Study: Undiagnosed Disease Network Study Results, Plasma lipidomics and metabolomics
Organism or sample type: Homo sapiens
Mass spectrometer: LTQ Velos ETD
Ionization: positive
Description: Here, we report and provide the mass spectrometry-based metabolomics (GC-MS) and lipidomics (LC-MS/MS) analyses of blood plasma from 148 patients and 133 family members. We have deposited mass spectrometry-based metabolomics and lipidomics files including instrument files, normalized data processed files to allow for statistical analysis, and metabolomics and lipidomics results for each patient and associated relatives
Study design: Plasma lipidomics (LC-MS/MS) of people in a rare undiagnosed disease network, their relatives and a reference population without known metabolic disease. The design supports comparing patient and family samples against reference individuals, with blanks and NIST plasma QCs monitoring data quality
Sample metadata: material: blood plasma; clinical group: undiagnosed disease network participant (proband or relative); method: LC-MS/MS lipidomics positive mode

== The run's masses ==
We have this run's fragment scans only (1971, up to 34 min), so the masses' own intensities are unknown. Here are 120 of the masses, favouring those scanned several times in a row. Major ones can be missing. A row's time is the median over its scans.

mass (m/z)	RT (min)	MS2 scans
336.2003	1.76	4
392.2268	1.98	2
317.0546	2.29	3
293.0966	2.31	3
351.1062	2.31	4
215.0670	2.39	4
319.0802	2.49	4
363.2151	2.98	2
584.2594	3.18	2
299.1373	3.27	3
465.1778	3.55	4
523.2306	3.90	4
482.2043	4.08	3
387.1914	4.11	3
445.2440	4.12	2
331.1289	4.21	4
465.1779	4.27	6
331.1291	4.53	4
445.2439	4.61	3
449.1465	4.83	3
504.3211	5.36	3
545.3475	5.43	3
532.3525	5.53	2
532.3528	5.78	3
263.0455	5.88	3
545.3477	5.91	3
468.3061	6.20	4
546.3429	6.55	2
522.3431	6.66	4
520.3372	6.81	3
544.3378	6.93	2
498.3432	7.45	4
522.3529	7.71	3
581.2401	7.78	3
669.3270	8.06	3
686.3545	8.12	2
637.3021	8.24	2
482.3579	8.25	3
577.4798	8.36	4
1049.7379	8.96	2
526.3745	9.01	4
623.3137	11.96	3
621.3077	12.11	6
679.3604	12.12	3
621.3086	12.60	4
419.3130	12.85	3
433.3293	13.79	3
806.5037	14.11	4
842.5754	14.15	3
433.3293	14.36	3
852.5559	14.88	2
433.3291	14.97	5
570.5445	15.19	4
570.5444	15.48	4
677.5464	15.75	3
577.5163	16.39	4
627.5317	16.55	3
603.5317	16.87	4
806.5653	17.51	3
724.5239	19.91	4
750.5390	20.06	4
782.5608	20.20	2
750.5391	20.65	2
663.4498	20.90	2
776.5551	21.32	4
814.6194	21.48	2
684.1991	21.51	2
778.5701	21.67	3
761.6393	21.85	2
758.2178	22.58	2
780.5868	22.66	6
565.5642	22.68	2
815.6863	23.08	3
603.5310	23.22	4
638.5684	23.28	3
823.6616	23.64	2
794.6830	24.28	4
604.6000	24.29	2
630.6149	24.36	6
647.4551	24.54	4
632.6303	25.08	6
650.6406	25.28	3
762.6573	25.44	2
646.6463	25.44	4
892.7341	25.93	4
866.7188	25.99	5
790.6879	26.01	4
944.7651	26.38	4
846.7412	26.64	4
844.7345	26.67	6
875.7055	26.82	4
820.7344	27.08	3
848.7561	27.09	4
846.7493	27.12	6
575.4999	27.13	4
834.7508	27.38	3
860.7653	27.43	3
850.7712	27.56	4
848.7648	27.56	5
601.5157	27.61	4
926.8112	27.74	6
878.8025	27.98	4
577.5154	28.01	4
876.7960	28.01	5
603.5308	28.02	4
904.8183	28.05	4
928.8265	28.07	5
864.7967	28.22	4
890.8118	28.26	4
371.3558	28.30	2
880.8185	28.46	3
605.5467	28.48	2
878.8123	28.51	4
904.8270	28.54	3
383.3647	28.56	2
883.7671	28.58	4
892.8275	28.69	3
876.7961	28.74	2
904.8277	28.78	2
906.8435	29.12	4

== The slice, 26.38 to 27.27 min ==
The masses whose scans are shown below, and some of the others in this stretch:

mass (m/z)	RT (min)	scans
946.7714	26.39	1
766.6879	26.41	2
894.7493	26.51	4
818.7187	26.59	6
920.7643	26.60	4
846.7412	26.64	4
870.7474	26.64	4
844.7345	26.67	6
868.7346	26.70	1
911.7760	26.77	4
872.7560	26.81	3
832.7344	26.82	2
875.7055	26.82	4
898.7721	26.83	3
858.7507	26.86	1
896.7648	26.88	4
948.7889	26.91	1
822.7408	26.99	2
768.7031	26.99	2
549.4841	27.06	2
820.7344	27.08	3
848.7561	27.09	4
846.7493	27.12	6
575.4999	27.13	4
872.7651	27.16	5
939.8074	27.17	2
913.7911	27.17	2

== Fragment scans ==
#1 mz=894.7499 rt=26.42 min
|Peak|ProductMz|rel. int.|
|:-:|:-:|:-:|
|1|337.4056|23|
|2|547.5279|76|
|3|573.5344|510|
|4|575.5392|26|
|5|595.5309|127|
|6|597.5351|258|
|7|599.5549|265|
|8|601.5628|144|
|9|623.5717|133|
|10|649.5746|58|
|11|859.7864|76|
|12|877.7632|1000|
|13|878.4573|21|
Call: Tentative composition C57H100NO6+.

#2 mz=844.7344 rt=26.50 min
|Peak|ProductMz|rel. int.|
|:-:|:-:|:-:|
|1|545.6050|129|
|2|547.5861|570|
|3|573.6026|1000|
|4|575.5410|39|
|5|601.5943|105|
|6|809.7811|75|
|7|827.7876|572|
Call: Tentative composition C53H98NO6+.

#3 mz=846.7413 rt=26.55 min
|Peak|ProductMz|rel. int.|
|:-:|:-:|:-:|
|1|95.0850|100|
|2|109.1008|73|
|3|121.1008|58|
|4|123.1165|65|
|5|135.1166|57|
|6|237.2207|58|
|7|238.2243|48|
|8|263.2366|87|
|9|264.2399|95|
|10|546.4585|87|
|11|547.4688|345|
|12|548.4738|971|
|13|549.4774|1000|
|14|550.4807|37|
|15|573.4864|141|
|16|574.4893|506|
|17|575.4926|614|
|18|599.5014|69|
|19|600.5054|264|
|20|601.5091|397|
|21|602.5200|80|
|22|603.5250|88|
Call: The ion is C53H98NO6+. What was isolated is the M+2 isotope of that ion.

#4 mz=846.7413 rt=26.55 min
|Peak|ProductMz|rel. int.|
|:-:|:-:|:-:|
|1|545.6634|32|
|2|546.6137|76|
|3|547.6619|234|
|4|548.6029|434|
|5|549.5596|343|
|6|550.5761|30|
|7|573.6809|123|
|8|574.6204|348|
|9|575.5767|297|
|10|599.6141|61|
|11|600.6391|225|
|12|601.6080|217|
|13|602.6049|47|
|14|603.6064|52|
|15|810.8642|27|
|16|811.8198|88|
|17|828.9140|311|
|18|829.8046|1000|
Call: Tentative composition C53H98NO6+. What was isolated is the M+2 isotope of that ion.

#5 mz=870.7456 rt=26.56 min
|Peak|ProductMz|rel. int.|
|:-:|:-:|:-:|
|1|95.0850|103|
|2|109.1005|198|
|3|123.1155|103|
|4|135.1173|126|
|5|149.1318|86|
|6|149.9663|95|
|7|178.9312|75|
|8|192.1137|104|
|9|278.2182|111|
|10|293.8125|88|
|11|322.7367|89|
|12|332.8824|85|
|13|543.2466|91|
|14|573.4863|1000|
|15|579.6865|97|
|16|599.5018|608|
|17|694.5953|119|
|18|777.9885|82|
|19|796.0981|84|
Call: Fragments with one fitting formula: 149.1318 C11H17+, 109.1005 C8H13+, 95.0850 C7H11+.

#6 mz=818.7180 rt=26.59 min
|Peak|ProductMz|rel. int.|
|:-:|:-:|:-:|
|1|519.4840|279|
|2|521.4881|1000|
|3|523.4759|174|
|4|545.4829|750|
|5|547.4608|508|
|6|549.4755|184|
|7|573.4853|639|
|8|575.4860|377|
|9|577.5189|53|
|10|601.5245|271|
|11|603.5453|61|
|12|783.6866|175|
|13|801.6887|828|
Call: The ion is C51H96NO6+.

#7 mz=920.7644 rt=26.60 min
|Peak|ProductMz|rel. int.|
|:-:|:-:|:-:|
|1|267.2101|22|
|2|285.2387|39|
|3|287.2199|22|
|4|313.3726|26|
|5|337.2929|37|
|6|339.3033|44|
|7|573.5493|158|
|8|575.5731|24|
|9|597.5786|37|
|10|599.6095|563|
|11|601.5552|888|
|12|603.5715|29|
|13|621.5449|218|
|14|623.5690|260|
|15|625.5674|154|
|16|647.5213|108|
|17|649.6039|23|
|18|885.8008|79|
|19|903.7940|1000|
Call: The ion is C59H102NO6+. Class: Glycerolipids.
Peak formulas, by exact mass: 339.3033 = C25H39+; 599.6095 = C42H79O+; 601.5552 = C40H73O3+; 621.5449 = C39H73O5+; 625.5674 = C46H73+; 647.5213 = C40H71O6+

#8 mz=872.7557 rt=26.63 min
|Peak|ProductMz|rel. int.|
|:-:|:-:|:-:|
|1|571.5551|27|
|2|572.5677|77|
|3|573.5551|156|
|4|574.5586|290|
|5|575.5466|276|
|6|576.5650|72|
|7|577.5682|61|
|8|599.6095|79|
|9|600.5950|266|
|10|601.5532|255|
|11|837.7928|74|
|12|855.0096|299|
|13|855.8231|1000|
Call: Tentative composition C55H100NO6+. What was isolated is the M+2 isotope of that ion.

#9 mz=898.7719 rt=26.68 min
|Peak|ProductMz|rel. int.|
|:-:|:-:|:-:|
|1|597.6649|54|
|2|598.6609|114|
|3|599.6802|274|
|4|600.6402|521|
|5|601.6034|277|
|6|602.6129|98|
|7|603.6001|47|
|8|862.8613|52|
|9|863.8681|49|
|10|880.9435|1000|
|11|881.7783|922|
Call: Tentative composition C57H102NO6+. What was isolated is the M+2 isotope of that ion.

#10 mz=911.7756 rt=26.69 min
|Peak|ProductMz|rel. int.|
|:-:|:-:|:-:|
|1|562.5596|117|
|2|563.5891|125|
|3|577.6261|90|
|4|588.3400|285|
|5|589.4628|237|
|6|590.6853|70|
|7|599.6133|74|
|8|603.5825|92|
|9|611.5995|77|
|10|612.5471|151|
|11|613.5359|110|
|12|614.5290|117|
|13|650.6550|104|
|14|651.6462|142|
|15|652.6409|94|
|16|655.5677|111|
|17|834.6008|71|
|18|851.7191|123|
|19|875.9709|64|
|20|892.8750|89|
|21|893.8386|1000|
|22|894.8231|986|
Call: Tentative composition C57H103N2O6+. Another ion of the same compound would help confirm this.

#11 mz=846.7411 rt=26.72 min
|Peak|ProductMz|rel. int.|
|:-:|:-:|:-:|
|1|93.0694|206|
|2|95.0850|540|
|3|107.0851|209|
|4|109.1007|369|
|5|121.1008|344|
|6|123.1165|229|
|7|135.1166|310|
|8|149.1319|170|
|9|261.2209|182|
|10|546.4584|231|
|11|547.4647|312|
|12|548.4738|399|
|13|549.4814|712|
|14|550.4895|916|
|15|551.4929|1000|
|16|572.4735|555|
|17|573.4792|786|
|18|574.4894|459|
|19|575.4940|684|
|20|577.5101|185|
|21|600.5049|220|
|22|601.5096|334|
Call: The ion is C53H98NO6+. What was isolated is the M+2 isotope of that ion.

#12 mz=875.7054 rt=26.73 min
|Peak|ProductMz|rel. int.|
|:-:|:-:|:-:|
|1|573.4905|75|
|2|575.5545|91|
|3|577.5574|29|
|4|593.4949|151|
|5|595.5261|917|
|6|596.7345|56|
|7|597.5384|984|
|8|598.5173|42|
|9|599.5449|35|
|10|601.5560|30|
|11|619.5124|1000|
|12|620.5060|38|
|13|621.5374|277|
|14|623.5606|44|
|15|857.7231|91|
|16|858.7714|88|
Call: The ion is C55H96NaO6+. A better scan would help confirm this.

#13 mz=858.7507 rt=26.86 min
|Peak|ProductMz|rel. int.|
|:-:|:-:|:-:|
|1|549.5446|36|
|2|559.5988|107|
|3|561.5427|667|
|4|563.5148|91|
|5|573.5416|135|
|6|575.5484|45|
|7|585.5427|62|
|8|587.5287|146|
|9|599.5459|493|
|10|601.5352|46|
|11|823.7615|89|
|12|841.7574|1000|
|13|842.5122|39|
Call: The ion is C54H100NO6+. A better scan would help confirm this.

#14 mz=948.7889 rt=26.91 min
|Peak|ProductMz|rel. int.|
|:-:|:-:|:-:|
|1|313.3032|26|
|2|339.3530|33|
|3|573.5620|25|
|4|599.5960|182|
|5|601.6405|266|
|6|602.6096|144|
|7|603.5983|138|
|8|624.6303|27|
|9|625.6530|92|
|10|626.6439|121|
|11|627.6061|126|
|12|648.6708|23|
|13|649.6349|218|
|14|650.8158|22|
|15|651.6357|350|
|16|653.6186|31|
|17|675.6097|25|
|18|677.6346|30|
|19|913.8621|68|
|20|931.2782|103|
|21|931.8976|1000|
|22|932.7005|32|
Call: Tentative composition C61H104NO6+. What was isolated is the M+2 isotope of that ion.

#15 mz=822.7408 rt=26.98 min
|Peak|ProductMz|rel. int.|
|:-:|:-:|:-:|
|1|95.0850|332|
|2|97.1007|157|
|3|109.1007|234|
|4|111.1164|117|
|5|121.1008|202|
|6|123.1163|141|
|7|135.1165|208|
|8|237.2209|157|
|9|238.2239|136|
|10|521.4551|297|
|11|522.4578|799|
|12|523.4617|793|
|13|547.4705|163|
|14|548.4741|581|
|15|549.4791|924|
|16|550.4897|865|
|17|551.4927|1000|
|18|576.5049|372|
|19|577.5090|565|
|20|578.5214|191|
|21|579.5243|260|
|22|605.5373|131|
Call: The ion is C51H98NO6+. What was isolated is the M+2 isotope of that ion.

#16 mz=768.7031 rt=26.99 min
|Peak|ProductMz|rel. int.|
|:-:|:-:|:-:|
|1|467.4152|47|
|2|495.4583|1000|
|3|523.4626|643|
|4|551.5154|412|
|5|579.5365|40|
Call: Tentative composition C47H94NO6+.

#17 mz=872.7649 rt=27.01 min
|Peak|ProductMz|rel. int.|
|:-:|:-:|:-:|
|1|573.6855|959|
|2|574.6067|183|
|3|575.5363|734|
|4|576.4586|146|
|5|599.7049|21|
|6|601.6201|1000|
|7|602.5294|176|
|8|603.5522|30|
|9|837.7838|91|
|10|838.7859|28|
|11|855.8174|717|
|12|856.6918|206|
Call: Tentative composition C55H102NO6+.

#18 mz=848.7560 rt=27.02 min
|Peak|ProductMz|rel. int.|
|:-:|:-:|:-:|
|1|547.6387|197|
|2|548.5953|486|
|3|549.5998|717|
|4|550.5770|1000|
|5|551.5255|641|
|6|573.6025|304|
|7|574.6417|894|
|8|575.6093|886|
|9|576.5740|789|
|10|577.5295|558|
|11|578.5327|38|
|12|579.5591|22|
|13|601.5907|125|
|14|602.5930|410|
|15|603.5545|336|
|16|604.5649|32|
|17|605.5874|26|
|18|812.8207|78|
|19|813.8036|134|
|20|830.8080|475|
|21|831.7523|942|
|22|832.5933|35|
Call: Tentative composition C53H100NO6+. What was isolated is the M+2 isotope of that ion.

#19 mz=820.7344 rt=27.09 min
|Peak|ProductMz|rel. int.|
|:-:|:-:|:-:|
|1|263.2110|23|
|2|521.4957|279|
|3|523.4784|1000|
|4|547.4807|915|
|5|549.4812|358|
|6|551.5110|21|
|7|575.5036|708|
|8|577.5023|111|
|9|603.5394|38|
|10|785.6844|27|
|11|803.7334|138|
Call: Tentative composition C51H98NO6+. A better scan would help confirm this.

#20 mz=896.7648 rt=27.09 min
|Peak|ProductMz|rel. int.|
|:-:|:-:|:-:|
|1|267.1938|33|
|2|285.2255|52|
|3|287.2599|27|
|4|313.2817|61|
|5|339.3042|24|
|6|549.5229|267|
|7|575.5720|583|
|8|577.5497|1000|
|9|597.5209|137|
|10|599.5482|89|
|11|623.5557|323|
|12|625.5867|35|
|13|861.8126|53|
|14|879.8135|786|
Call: Tentative composition C57H102NO6+.

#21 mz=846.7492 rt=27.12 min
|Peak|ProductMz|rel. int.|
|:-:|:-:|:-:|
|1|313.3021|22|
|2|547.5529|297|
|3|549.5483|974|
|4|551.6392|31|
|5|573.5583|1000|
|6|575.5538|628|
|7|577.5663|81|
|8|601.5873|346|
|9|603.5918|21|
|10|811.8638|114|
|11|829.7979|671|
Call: The ion is C53H100NO6+. A better scan would help confirm this.

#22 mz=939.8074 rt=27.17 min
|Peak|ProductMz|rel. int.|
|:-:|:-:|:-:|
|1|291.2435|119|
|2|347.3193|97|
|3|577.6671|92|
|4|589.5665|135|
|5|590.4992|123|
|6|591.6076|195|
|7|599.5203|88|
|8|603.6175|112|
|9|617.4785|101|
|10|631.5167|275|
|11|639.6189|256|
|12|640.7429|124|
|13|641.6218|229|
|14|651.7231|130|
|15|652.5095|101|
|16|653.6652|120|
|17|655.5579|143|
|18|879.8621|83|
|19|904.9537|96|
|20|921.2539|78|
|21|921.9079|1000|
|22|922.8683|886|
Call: The ion is C59H107N2O6+. Another ion of the same compound would help confirm this.

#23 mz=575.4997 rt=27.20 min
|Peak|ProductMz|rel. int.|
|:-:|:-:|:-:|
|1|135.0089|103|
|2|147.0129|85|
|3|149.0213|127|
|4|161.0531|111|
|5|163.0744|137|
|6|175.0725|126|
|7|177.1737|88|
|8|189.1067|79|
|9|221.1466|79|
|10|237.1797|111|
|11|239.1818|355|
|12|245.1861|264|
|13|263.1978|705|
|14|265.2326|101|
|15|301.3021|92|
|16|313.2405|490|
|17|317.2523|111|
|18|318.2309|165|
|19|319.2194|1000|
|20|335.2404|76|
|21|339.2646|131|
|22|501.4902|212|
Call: Tentative composition C37H67O4+. A better scan would help confirm this.

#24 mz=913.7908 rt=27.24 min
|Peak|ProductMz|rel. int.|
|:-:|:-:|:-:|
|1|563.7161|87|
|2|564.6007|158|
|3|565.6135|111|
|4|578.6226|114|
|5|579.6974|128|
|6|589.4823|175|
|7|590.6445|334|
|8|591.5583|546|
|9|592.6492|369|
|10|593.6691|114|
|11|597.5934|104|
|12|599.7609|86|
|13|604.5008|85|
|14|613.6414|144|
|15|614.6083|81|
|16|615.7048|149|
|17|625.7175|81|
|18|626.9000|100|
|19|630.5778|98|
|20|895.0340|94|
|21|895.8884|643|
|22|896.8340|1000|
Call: Tentative composition C57H105N2O6+. Another ion of the same compound would help confirm this.

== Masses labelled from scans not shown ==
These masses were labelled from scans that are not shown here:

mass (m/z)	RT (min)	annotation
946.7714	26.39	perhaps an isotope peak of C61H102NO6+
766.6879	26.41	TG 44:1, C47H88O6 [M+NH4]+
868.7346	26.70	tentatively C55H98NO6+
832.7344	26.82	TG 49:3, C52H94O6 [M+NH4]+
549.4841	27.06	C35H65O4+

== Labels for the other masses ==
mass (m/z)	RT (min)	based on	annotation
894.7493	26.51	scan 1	tentatively C57H100NO6+
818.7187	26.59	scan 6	probably C51H96NO6+
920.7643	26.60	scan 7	C59H102NO6+
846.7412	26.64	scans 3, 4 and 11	perhaps an isotope peak of C53H98NO6+
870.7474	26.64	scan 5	unknown
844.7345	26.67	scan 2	tentatively C53H98NO6+
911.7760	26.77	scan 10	tentatively C57H103N2O6+
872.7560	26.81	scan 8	perhaps an isotope peak of C55H100NO6+
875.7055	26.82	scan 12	probably C55H96NaO6+
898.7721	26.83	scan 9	perhaps an isotope peak of C57H102NO6+
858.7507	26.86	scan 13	probably C54H100NO6+
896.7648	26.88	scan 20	tentatively C57H102NO6+
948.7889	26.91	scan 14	perhaps an isotope peak of C61H104NO6+
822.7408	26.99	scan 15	perhaps an isotope peak of C51H98NO6+
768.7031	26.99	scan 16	tentatively C47H94NO6+
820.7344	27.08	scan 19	tentatively C51H98NO6+
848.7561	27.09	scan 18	perhaps an isotope peak of C53H100NO6+
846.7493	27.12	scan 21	probably C53H100NO6+
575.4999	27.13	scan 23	tentatively C37H67O4+
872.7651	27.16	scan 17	tentatively C55H102NO6+
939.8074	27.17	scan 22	probably C59H107N2O6+
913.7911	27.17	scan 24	tentatively C57H105N2O6+